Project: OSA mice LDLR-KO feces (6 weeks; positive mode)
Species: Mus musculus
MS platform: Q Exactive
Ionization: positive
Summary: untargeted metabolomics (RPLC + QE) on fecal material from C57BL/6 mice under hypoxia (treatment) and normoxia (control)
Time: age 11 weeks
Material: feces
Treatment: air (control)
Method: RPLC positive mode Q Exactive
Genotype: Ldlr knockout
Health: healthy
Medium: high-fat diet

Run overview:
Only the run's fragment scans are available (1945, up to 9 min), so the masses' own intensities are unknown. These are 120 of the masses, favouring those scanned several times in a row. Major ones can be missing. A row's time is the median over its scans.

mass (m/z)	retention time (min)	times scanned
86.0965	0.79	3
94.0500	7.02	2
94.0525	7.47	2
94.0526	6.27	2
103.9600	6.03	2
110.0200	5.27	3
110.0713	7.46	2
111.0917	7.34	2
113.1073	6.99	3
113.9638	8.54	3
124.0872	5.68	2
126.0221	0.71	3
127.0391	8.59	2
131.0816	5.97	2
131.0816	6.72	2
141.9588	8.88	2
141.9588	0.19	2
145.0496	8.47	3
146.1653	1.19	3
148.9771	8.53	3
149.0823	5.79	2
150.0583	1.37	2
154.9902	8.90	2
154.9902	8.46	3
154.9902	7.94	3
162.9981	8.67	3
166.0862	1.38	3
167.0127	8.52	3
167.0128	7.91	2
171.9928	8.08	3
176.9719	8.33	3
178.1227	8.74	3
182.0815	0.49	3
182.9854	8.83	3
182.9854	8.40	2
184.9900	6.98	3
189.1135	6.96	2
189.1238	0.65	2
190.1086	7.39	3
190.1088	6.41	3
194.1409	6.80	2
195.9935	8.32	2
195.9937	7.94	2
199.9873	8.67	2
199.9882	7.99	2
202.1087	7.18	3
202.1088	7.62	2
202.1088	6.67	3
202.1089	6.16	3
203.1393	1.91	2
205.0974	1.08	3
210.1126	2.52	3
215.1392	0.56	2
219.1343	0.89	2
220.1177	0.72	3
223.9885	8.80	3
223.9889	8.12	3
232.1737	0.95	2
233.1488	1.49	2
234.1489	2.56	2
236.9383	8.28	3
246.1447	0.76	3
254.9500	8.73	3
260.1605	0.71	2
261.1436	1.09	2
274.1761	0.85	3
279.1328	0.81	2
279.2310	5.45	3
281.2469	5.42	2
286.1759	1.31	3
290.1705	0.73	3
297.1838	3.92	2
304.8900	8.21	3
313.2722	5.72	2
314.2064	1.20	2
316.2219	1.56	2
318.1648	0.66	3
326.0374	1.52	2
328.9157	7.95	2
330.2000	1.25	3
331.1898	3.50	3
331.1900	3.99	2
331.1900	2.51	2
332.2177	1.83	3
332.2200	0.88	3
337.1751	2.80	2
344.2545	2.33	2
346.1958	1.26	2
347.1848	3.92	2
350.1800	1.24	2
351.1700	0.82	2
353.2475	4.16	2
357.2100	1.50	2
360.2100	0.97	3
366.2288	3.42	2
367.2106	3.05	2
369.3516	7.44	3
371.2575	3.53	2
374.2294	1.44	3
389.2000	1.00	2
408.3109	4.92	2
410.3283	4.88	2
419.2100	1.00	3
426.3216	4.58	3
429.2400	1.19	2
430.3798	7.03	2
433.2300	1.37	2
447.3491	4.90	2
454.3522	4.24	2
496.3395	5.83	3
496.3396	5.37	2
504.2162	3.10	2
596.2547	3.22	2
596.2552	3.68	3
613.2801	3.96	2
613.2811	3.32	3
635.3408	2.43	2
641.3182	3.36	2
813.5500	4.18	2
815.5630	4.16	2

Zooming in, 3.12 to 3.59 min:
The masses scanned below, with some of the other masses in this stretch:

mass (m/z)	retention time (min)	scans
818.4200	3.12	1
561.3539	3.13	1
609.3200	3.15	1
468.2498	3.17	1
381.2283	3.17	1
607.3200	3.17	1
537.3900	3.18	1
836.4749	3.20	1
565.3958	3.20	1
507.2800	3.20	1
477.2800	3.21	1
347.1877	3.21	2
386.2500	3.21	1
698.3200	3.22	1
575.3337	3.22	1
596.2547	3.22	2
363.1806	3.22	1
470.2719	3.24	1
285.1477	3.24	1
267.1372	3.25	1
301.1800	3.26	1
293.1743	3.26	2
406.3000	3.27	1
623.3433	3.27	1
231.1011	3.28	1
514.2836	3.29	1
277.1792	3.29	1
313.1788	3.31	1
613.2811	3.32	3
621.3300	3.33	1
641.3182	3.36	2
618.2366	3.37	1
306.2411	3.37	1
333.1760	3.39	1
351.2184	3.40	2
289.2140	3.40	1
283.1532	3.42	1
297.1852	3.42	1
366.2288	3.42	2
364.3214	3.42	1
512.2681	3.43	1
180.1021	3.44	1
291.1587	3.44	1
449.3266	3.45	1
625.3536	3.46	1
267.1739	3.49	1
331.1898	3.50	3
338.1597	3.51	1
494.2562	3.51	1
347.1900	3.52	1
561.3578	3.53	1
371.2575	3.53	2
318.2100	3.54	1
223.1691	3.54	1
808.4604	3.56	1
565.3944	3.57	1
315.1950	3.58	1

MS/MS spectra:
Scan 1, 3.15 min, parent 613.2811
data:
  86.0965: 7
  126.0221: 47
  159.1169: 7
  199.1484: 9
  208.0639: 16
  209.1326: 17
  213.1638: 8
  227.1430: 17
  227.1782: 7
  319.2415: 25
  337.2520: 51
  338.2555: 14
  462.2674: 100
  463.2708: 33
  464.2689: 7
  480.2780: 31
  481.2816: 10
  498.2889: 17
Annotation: Tentatively 3-Sulfocholyltaurine, CC(CCC(=O)NCCS(=O)(=O)O)C1CCC2C3C(O)CC4CC(OS(=O)(=O)O)CCC4(C)C3CC(O)C12C or a related isomer (C26H45NO10S2, [M+NH4]+).
Peak formulas, by exact mass:
- m/z 86.0965 C5H12N+
- m/z 126.0221 C2H8NO3S+
- m/z 159.1169 C12H15+
- m/z 199.1484 C15H19+
- m/z 208.0639 C7H14NO4S+
- m/z 213.1638 C16H21+
- m/z 227.1430 C16H19O+
- m/z 227.1782 C17H23+
- m/z 498.2889 C23H48NO6S2+
Possible structures for C26H45NO10S2 [M+NH4]+ (probability):
- 3-Sulfocholyltaurine, CC(CCC(=O)NCCS(=O)(=O)O)C1CCC2C3C(O)CC4CC(OS(=O)(=O)O)CCC4(C)C3CC(O)C12C, p=0.28
- CC(CCC(=O)NCCS(=O)(=O)O)C1CCC2C3C(OS(=O)(=O)O)CC4CC(O)CCC4(C)C3CC(O)C12C, p=0.14
- CC(CCC(=O)NCCS(=O)(=O)O)C1CCC2C3C(O)CC4CC(O)CCC4(C)C3CC(OS(=O)(=O)O)C12C (in silico), p=0.03
- none of these, p=0.55

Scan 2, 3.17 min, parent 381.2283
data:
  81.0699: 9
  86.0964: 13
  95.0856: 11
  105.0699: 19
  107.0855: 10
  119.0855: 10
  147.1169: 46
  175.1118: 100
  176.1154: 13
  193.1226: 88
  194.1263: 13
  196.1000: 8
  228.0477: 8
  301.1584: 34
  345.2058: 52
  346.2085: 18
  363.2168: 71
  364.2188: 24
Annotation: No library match. Ranked ion formulas (unconfirmed): C22H29N4O2+ 0.46. Mass differences fit H2O to 363.2168, 2 H2O to 345.2058. Small ions: 147.1169 C11H15+, 119.0855 C9H11+, 107.0855 C8H11+, 105.0699 C8H9+, 95.0856 C7H11+, 86.0964 C5H12N+, 81.0699 C6H9+.

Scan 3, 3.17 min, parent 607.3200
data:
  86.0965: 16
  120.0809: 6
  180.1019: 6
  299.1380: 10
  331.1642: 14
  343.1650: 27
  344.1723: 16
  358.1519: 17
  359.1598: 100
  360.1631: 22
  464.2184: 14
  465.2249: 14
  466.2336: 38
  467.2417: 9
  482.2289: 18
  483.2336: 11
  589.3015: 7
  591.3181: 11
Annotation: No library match. No confident formula. Small ions: 120.0809 C8H10N+, 86.0965 C5H12N+. Often a marker: 86.0965 (leucine or isoleucine immonium); isomers are possible.

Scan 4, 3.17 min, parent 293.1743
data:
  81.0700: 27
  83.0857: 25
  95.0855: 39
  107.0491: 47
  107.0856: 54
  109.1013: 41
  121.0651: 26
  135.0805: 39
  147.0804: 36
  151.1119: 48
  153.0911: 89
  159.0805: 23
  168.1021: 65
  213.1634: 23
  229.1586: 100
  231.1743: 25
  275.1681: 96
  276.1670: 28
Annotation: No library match. No confident formula. Mass differences fit CH2O2 + H2O to 229.1586. Small ions: 109.1013 C8H13+, 107.0856 C8H11+, 95.0855 C7H11+, 83.0857 C6H11+, 81.0700 C6H9+.

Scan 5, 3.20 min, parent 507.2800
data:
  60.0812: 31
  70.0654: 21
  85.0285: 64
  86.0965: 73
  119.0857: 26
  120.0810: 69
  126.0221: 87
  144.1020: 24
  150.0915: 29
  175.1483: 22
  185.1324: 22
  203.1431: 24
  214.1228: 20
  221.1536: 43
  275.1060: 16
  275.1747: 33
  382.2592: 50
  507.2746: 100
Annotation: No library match. No confident formula. Small ions: 120.0810 C8H10N+, 119.0857 C9H11+, 86.0965 C5H12N+, 85.0285 C4H5O2+, 70.0654 C4H8N+, 60.0812 C3H10N+. Often a marker: 120.0810 (phenylalanine immonium), 86.0965 (leucine or isoleucine immonium), 85.0285 (the acylcarnitine marker); isomers are possible.

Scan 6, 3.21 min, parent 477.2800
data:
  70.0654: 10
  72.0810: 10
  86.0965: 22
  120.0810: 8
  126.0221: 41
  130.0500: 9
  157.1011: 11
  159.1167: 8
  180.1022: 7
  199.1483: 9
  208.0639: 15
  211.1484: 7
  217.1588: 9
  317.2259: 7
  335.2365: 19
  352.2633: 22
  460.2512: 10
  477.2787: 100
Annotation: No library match. Ranked ion formulas (unconfirmed): C26H41N2O4S+ 0.24. Small ions: 159.1167 C12H15+, 157.1011 C12H13+, 130.0500 C5H8NO3+, 120.0810 C8H10N+, 86.0965 C5H12N+, 72.0810 C4H10N+, 70.0654 C4H8N+. Often a marker: 120.0810 (phenylalanine immonium), 86.0965 (leucine or isoleucine immonium), 70.0654 (proline immonium); isomers are possible.

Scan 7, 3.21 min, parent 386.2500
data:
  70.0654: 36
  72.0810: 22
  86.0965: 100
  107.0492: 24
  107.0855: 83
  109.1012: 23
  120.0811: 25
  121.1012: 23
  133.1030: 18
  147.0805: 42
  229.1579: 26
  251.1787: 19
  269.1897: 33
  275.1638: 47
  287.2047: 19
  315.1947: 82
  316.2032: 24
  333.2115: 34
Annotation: Ion formula probably C20H36NO6+.
Peak formulas, by exact mass:
- m/z 107.0492 C7H7O+
- m/z 107.0855 C8H11+
- m/z 109.1012 C8H13+
- m/z 121.1012 C9H13+
- m/z 147.0805 C10H11O+
- m/z 251.1787 C19H23+
- m/z 269.1897 C19H25O+
- m/z 275.1638 C17H23O3+
- m/z 315.1947 C20H27O3+
- m/z 316.2032 C20H28O3+•

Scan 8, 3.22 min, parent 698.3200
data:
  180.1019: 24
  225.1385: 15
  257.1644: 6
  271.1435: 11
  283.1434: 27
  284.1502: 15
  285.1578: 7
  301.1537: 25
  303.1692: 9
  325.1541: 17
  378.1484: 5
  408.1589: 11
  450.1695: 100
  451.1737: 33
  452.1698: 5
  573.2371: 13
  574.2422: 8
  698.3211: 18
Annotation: Likely formula C35H47N5O8S ([M+H]+, ion C35H48N5O8S+).
Peak formulas, by exact mass:
- m/z 180.1019 C10H14NO2+
- m/z 257.1644 C16H21N2O+
- m/z 303.1692 C17H23N2O3+
- m/z 408.1589 C19H26N3O5S+
- m/z 452.1698 C25H26NO7+
- m/z 573.2371 C28H37N4O7S+
- m/z 574.2422 C33H36NO8+
- m/z 698.3211 C35H48N5O8S+ (precursor)

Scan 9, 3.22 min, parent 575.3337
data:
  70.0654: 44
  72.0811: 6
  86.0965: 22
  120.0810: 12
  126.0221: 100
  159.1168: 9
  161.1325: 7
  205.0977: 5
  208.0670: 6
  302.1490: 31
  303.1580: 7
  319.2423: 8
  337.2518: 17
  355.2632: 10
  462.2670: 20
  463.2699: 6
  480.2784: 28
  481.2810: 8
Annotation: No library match. No confident formula. Small ions: 161.1325 C12H17+, 159.1168 C12H15+, 120.0810 C8H10N+, 86.0965 C5H12N+, 72.0811 C4H10N+, 70.0654 C4H8N+. Often a marker: 86.0965 (leucine or isoleucine immonium), 70.0654 (proline immonium); isomers are possible.

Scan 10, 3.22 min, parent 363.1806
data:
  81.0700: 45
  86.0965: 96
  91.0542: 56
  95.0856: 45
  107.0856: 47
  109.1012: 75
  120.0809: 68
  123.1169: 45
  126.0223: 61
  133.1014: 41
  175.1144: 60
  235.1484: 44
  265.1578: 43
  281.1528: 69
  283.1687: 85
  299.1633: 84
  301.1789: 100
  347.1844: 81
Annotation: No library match. Ranked ion formulas (unconfirmed): C21H23N4O2+ 0.45. Mass differences fit CH2O2 + H2O to 299.1633. Small ions: 133.1014 C10H13+, 123.1169 C9H15+, 120.0809 C8H10N+, 109.1012 C8H13+, 107.0856 C8H11+, 95.0856 C7H11+, 91.0542 C7H7+, 86.0965 C5H12N+, 81.0700 C6H9+. Often a marker: 120.0809 (phenylalanine immonium), 91.0542 (benzyl or tropylium), 86.0965 (leucine or isoleucine immonium); isomers are possible.

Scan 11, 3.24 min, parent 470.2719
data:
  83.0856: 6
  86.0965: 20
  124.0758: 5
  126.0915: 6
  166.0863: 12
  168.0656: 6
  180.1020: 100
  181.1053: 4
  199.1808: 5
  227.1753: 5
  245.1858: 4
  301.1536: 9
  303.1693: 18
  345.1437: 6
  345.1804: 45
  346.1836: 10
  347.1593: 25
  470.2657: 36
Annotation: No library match. No confident formula. Small ions: 86.0965 C5H12N+, 83.0856 C6H11+. Often a marker: 86.0965 (leucine or isoleucine immonium); isomers are possible.

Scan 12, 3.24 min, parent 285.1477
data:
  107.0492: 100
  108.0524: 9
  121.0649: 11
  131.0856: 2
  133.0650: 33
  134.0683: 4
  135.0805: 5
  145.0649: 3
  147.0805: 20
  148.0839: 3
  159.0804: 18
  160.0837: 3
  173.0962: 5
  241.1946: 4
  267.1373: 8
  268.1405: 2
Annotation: Putatively Enterodiol (C18H22O4, [M+H-H2O]+): OCC(Cc1cccc(O)c1)C(CO)Cc1cccc(O)c1.
Peak formulas, by exact mass:
- m/z 107.0492 C7H7O+
- m/z 121.0649 C8H9O+
- m/z 131.0856 C10H11+
- m/z 133.0650 C9H9O+
- m/z 135.0805 C9H11O+
- m/z 145.0649 C10H9O+
- m/z 147.0805 C10H11O+
- m/z 159.0804 C11H11O+
- m/z 173.0962 C12H13O+
- m/z 267.1373 C18H19O2+

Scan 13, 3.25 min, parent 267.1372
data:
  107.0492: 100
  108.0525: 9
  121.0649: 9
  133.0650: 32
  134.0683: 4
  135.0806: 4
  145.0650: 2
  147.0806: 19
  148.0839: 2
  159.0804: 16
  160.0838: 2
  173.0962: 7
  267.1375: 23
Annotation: Appears at about the same time as scan 12, and the two masses fit one molecule, C18H22O4, as [M+H-H2O]+ there and [M+H-2H2O]+ here. That would make the ion C18H19O2+.
Peak formulas, by exact mass:
- m/z 107.0492 C7H7O+
- m/z 121.0649 C8H9O+
- m/z 133.0650 C9H9O+
- m/z 147.0806 C10H11O+
- m/z 159.0804 C11H11O+
- m/z 173.0962 C12H13O+
- m/z 267.1375 C18H19O2+ (precursor)
Possible structures for C18H18O2 [M+H]+ (probability):
- 4b,5,6,10b,11,12-hexahydrochrysene-2,8-diol, Oc1ccc2c(c1)CCC1c3ccc(O)cc3CCC21, p=0.08
- Oc1ccc2c(c1)CCC1(C2)Cc2ccc(O)cc2C1, p=0.05
- Oc1ccc2c(c1)CC1(CC2)Cc2ccc(O)cc2C1, p=0.04
- none of these, p=0.83

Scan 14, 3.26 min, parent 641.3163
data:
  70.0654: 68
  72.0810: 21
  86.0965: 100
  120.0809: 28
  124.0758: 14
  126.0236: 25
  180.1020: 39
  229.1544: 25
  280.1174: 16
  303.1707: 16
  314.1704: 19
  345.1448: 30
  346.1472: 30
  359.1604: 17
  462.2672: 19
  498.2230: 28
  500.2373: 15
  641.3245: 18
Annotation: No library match. No confident formula. Small ions: 120.0809 C8H10N+, 86.0965 C5H12N+, 72.0810 C4H10N+, 70.0654 C4H8N+. Often a marker: 120.0809 (phenylalanine immonium), 86.0965 (leucine or isoleucine immonium), 70.0654 (proline immonium); isomers are possible.

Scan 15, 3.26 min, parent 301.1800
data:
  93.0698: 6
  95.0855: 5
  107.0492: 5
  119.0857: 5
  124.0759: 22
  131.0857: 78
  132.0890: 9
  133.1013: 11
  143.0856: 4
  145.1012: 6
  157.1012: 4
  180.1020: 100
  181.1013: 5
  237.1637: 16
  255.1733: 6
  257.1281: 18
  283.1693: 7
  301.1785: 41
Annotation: Composition C19H25O3+; not identified further.

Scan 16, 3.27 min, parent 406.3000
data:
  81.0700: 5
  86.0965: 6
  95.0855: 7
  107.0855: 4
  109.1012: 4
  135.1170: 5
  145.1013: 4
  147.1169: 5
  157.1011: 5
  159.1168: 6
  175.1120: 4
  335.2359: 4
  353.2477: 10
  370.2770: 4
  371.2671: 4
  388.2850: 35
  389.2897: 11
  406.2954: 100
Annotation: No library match. No confident formula. Mass differences fit 2 H2O to 370.2770. Small ions: 159.1168 C12H15+, 157.1011 C12H13+, 147.1169 C11H15+, 145.1013 C11H13+, 135.1170 C10H15+, 109.1012 C8H13+, 107.0855 C8H11+, 95.0855 C7H11+, 86.0965 C5H12N+, 81.0700 C6H9+. Often a marker: 86.0965 (leucine or isoleucine immonium); isomers are possible.

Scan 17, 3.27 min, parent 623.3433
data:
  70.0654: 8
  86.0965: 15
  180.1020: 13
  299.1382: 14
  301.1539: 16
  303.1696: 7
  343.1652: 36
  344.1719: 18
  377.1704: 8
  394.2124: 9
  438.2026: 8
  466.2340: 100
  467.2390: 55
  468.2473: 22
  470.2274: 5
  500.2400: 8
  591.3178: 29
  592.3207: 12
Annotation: Ion formula probably C34H47N4O7+.
Peak formulas, by exact mass:
- m/z 70.0654 C4H8N+
- m/z 86.0965 C5H12N+
- m/z 180.1020 C10H14NO2+
- m/z 299.1382 C17H19N2O3+
- m/z 301.1539 C17H21N2O3+
- m/z 303.1696 C17H23N2O3+
- m/z 343.1652 C19H23N2O4+
- m/z 344.1719 C16H26NO7+
- m/z 377.1704 C19H25N2O6+
- m/z 394.2124 C23H28N3O3+
- m/z 438.2026 C24H28N3O5+
- m/z 466.2340 C26H32N3O5+
- m/z 467.2390 C26H33N3O5+•
- m/z 468.2473 C26H34N3O5+
- m/z 470.2274 C25H32N3O6+
- m/z 591.3178 C33H43N4O6+

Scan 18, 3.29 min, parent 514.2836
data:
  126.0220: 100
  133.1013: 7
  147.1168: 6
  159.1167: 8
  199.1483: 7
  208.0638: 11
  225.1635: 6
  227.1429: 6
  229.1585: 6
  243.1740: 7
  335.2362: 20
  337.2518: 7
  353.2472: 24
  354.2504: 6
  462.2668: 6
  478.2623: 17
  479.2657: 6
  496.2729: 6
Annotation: Tentatively 7-oxo-taurodeoxycholate, CC(CCC(=O)NCCS(=O)(=O)O)C1CCC2C3C(=O)CC4CC(O)CCC4(C)C3CC(O)C12C (C26H43NO7S, [M+H]+). Class: Steroids and steroid derivatives.
Peak formulas, by exact mass:
- m/z 126.0220 C2H8NO3S+
- m/z 133.1013 C10H13+
- m/z 147.1168 C11H15+
- m/z 159.1167 C12H15+
- m/z 199.1483 C15H19+
- m/z 208.0638 C7H14NO4S+
- m/z 225.1635 C17H21+
- m/z 227.1429 C16H19O+
- m/z 229.1585 C16H21O+
- m/z 243.1740 C17H23O+
- m/z 335.2362 C24H31O+
- m/z 337.2518 C24H33O+
- m/z 353.2472 C24H33O2+
- m/z 478.2623 C26H40NO5S+
- m/z 496.2729 C26H42NO6S+
Possible structures for C26H43NO7S [M+H]+ (probability):
- 7-oxo-taurodeoxycholate, CC(CCC(=O)NCCS(=O)(=O)O)C1CCC2C3C(=O)CC4CC(O)CCC4(C)C3CC(O)C12C, p=0.50
- none of these, p=0.50

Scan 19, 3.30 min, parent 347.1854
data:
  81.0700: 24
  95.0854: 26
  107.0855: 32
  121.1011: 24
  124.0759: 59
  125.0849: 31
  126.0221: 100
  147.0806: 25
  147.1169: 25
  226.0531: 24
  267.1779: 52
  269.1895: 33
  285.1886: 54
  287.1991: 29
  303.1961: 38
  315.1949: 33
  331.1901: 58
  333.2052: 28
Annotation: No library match. No confident formula. Mass differences fit CO2 to 303.1961. Small ions: 147.1169 C11H15+, 121.1011 C9H13+, 107.0855 C8H11+, 95.0854 C7H11+, 81.0700 C6H9+.

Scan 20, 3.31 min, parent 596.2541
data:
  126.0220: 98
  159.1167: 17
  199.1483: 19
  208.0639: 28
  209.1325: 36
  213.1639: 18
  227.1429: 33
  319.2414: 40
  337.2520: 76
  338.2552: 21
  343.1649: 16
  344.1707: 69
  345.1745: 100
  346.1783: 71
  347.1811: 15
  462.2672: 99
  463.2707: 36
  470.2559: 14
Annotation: Tentatively 3-Sulfocholyltaurine, CC(CCC(=O)NCCS(=O)(=O)O)C1CCC2C3C(O)CC4CC(OS(=O)(=O)O)CCC4(C)C3CC(O)C12C or a related isomer (C26H45NO10S2, [M+H]+).
Peak formulas, by exact mass:
- m/z 126.0220 C2H8NO3S+
- m/z 159.1167 C12H15+
- m/z 199.1483 C15H19+
- m/z 208.0639 C7H14NO4S+
- m/z 209.1325 C16H17+
- m/z 213.1639 C16H21+
- m/z 227.1429 C16H19O+
- m/z 319.2414 C24H31+
- m/z 337.2520 C24H33O+
- m/z 470.2559 C24H40NO6S+
Possible structures for C26H45NO10S2 [M+H]+ (probability):
- 3-Sulfocholyltaurine, CC(CCC(=O)NCCS(=O)(=O)O)C1CCC2C3C(O)CC4CC(OS(=O)(=O)O)CCC4(C)C3CC(O)C12C, p=0.14
- CC(CCC(=O)NCCS(=O)(=O)O)C1CCC2C3C(OS(=O)(=O)O)CC4CC(O)CCC4(C)C3CC(O)C12C, p=0.06
- CC(CCC(=O)NCCS(=O)(=O)O)C1CCC2C3C(OS(=O)(=O)O)C(O)C4CC(O)CCC4(C)C3CCC12C, p=0.03
- none of these, p=0.77

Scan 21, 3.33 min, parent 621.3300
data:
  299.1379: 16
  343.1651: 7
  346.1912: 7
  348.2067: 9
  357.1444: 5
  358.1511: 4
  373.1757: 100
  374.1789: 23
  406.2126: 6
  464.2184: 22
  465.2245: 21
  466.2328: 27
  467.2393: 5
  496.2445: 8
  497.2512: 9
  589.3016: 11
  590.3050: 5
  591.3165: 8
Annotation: Ion formula probably C34H45N4O7+.
Peak formulas, by exact mass:
- m/z 299.1379 C17H19N2O3+
- m/z 343.1651 C19H23N2O4+
- m/z 346.1912 C22H24N3O+
- m/z 348.2067 C22H26N3O+
- m/z 357.1444 C19H21N2O5+
- m/z 373.1757 C20H25N2O5+
- m/z 406.2126 C24H28N3O3+
- m/z 464.2184 C26H30N3O5+
- m/z 465.2245 C28H33O6+
- m/z 466.2328 C26H32N3O5+
- m/z 467.2393 C28H35O6+
- m/z 497.2512 C29H37O7+
- m/z 589.3016 C33H41N4O6+
- m/z 591.3165 C33H43N4O6+

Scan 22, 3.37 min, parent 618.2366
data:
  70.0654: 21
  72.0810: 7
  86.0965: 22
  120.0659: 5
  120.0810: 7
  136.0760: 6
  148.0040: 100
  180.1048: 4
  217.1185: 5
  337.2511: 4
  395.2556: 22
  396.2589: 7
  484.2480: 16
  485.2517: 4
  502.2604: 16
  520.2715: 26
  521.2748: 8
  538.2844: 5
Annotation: This mass peaks at the same time as that of scan 1, and together they fit one molecule, C26H45NO10S2, as [M+NH4]+ there and [M+Na]+ here. Tentatively 3-Sulfocholyltaurine, CC(CCC(=O)NCCS(=O)(=O)O)C1CCC2C3C(O)CC4CC(OS(=O)(=O)O)CCC4(C)C3CC(O)C12C or a related isomer (C26H45NO10S2, [M+Na]+).
Peak formulas, by exact mass:
- m/z 70.0654 C4H8N+
- m/z 72.0810 C4H10N+
- m/z 86.0965 C5H12N+
- m/z 120.0659 C4H10NO3+
- m/z 120.0810 C8H10N+
- m/z 136.0760 C8H10NO+
- m/z 217.1185 C12H18NaO2+
- m/z 520.2715 C26H43NNaO6S+
- m/z 538.2844 C26H45NNaO7S+
Possible structures for C26H45NO10S2 [M+Na]+ (probability):
- 3-Sulfocholyltaurine, CC(CCC(=O)NCCS(=O)(=O)O)C1CCC2C3C(O)CC4CC(OS(=O)(=O)O)CCC4(C)C3CC(O)C12C, p=0.13
- CC(CCC(=O)NCCS(=O)(=O)O)C1CCC2C3C(OS(=O)(=O)O)CC4CC(O)CCC4(C)C3CC(O)C12C, p=0.09
- CC(CCC(=O)NCCS(=O)(=O)O)C1CCC2C3C(OS(=O)(=O)O)C(O)C4CC(O)CCC4(C)C3CCC12C, p=0.07
- none of these, p=0.71

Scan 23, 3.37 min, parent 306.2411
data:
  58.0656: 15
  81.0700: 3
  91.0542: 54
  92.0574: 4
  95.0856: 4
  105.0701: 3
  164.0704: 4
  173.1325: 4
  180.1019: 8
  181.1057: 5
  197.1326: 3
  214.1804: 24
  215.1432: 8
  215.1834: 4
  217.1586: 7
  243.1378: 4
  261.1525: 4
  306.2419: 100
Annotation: Likely formula C19H32NO2 ([M]+, ion C19H32NO2+). This scan alone may not settle the call.
Peak formulas, by exact mass:
- m/z 58.0656 C3H8N+
- m/z 81.0700 C6H9+
- m/z 91.0542 C7H7+
- m/z 95.0856 C7H11+
- m/z 105.0701 C8H9+
- m/z 164.0704 C9H10NO2+
- m/z 173.1325 C13H17+
- m/z 180.1019 C10H14NO2+
- m/z 214.1804 C12H24NO2+
- m/z 217.1586 C15H21O+
- m/z 306.2419 C19H32NO2+ (precursor)
Possible structures for C19H32NO2 [M]+ (probability):
- C[N+](C)(CCCCCCCCCC(=O)O)Cc1ccccc1 (in silico), p=0.17
- none of these, p=0.83

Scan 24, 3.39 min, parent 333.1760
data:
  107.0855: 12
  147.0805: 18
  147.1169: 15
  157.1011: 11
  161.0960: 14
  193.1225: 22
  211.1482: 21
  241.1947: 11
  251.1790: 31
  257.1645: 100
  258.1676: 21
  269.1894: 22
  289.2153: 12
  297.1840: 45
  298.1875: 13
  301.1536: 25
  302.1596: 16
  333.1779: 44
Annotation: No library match. No confident formula. Small ions: 147.1169 C11H15+, 107.0855 C8H11+.

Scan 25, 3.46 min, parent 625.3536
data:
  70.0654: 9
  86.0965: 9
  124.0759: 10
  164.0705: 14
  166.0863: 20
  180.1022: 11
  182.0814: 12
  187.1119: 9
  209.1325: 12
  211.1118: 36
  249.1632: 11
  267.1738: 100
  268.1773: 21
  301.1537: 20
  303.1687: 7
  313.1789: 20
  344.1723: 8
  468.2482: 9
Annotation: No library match. No confident formula. Small ions: 86.0965 C5H12N+, 70.0654 C4H8N+.

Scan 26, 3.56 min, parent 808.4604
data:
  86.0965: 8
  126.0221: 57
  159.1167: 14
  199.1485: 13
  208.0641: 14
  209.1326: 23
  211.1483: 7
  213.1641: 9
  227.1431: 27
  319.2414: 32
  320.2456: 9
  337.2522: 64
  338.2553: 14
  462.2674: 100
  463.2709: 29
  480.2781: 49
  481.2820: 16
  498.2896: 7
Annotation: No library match. No confident formula. Small ions: 159.1167 C12H15+, 86.0965 C5H12N+.

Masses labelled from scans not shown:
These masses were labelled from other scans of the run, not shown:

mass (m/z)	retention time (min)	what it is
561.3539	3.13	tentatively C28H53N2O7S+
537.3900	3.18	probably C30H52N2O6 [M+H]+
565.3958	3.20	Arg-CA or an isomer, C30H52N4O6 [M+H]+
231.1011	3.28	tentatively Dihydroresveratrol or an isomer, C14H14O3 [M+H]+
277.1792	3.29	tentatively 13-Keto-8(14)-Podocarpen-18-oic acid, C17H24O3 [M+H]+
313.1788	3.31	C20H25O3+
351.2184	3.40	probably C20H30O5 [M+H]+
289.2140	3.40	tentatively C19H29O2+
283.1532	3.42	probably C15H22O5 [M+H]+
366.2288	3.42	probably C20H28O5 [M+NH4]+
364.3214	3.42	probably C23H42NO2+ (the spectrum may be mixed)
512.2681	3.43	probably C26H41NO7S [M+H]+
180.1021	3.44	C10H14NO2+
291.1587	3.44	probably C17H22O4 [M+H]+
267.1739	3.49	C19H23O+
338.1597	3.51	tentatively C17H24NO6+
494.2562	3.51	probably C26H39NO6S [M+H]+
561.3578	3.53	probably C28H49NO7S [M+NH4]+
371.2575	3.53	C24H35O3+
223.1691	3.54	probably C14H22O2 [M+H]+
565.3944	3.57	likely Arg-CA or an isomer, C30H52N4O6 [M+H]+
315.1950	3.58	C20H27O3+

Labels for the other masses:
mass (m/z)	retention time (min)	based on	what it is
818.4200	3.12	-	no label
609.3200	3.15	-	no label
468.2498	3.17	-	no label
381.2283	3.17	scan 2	no label
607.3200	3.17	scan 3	no label
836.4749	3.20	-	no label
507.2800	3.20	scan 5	no label
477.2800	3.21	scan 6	no label
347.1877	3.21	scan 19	no label
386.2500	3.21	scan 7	tentatively C20H36NO6+
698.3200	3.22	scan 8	probably C35H47N5O8S [M+H]+
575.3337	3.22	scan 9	no label
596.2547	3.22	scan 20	tentatively 3-Sulfocholyltaurine or an isomer, C26H45NO10S2 [M+H]+
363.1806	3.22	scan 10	no label
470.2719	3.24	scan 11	no label
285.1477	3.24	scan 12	putatively Enterodiol, C18H22O4 [M+H-H2O]+
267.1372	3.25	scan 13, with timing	probably [M+H-2H2O]+ of the molecule that gives 285.1477 (putatively Enterodiol)
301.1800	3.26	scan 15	probably C19H25O3+
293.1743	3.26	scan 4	no label
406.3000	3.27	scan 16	no label
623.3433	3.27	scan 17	tentatively C34H47N4O7+
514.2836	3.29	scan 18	tentatively 7-oxo-taurodeoxycholate, C26H43NO7S [M+H]+
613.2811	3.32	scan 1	tentatively 3-Sulfocholyltaurine or an isomer, C26H45NO10S2 [M+NH4]+
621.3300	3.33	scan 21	tentatively C34H45N4O7+
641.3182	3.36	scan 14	no label
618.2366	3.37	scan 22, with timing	probably [M+Na]+ of the molecule that gives 613.2811 (tentatively 3-Sulfocholyltaurine or an isomer)
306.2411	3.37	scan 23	probably C19H32NO2 [M]+
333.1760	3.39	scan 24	no label
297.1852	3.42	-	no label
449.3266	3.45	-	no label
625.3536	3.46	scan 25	no label
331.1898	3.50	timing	probably [M+H-H2O]+ of the molecule that gives 366.2288 (C20H28O5)
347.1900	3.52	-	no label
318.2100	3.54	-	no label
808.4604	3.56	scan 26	no label

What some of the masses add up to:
- At 3.24 min, 2 masses probably come from one molecule, putatively Enterodiol (C18H22O4): 285.1477 [M+H-H2O]+ and 267.1372 [M+H-2H2O]+.
- At 3.32 min, 2 masses probably come from one molecule, tentatively 3-Sulfocholyltaurine or an isomer (C26H45NO10S2): 613.2811 [M+NH4]+ and 618.2366 [M+Na]+.
- At 3.42 min, 2 masses probably come from one molecule, C20H28O5: 366.2288 [M+NH4]+ and 331.1898 [M+H-H2O]+.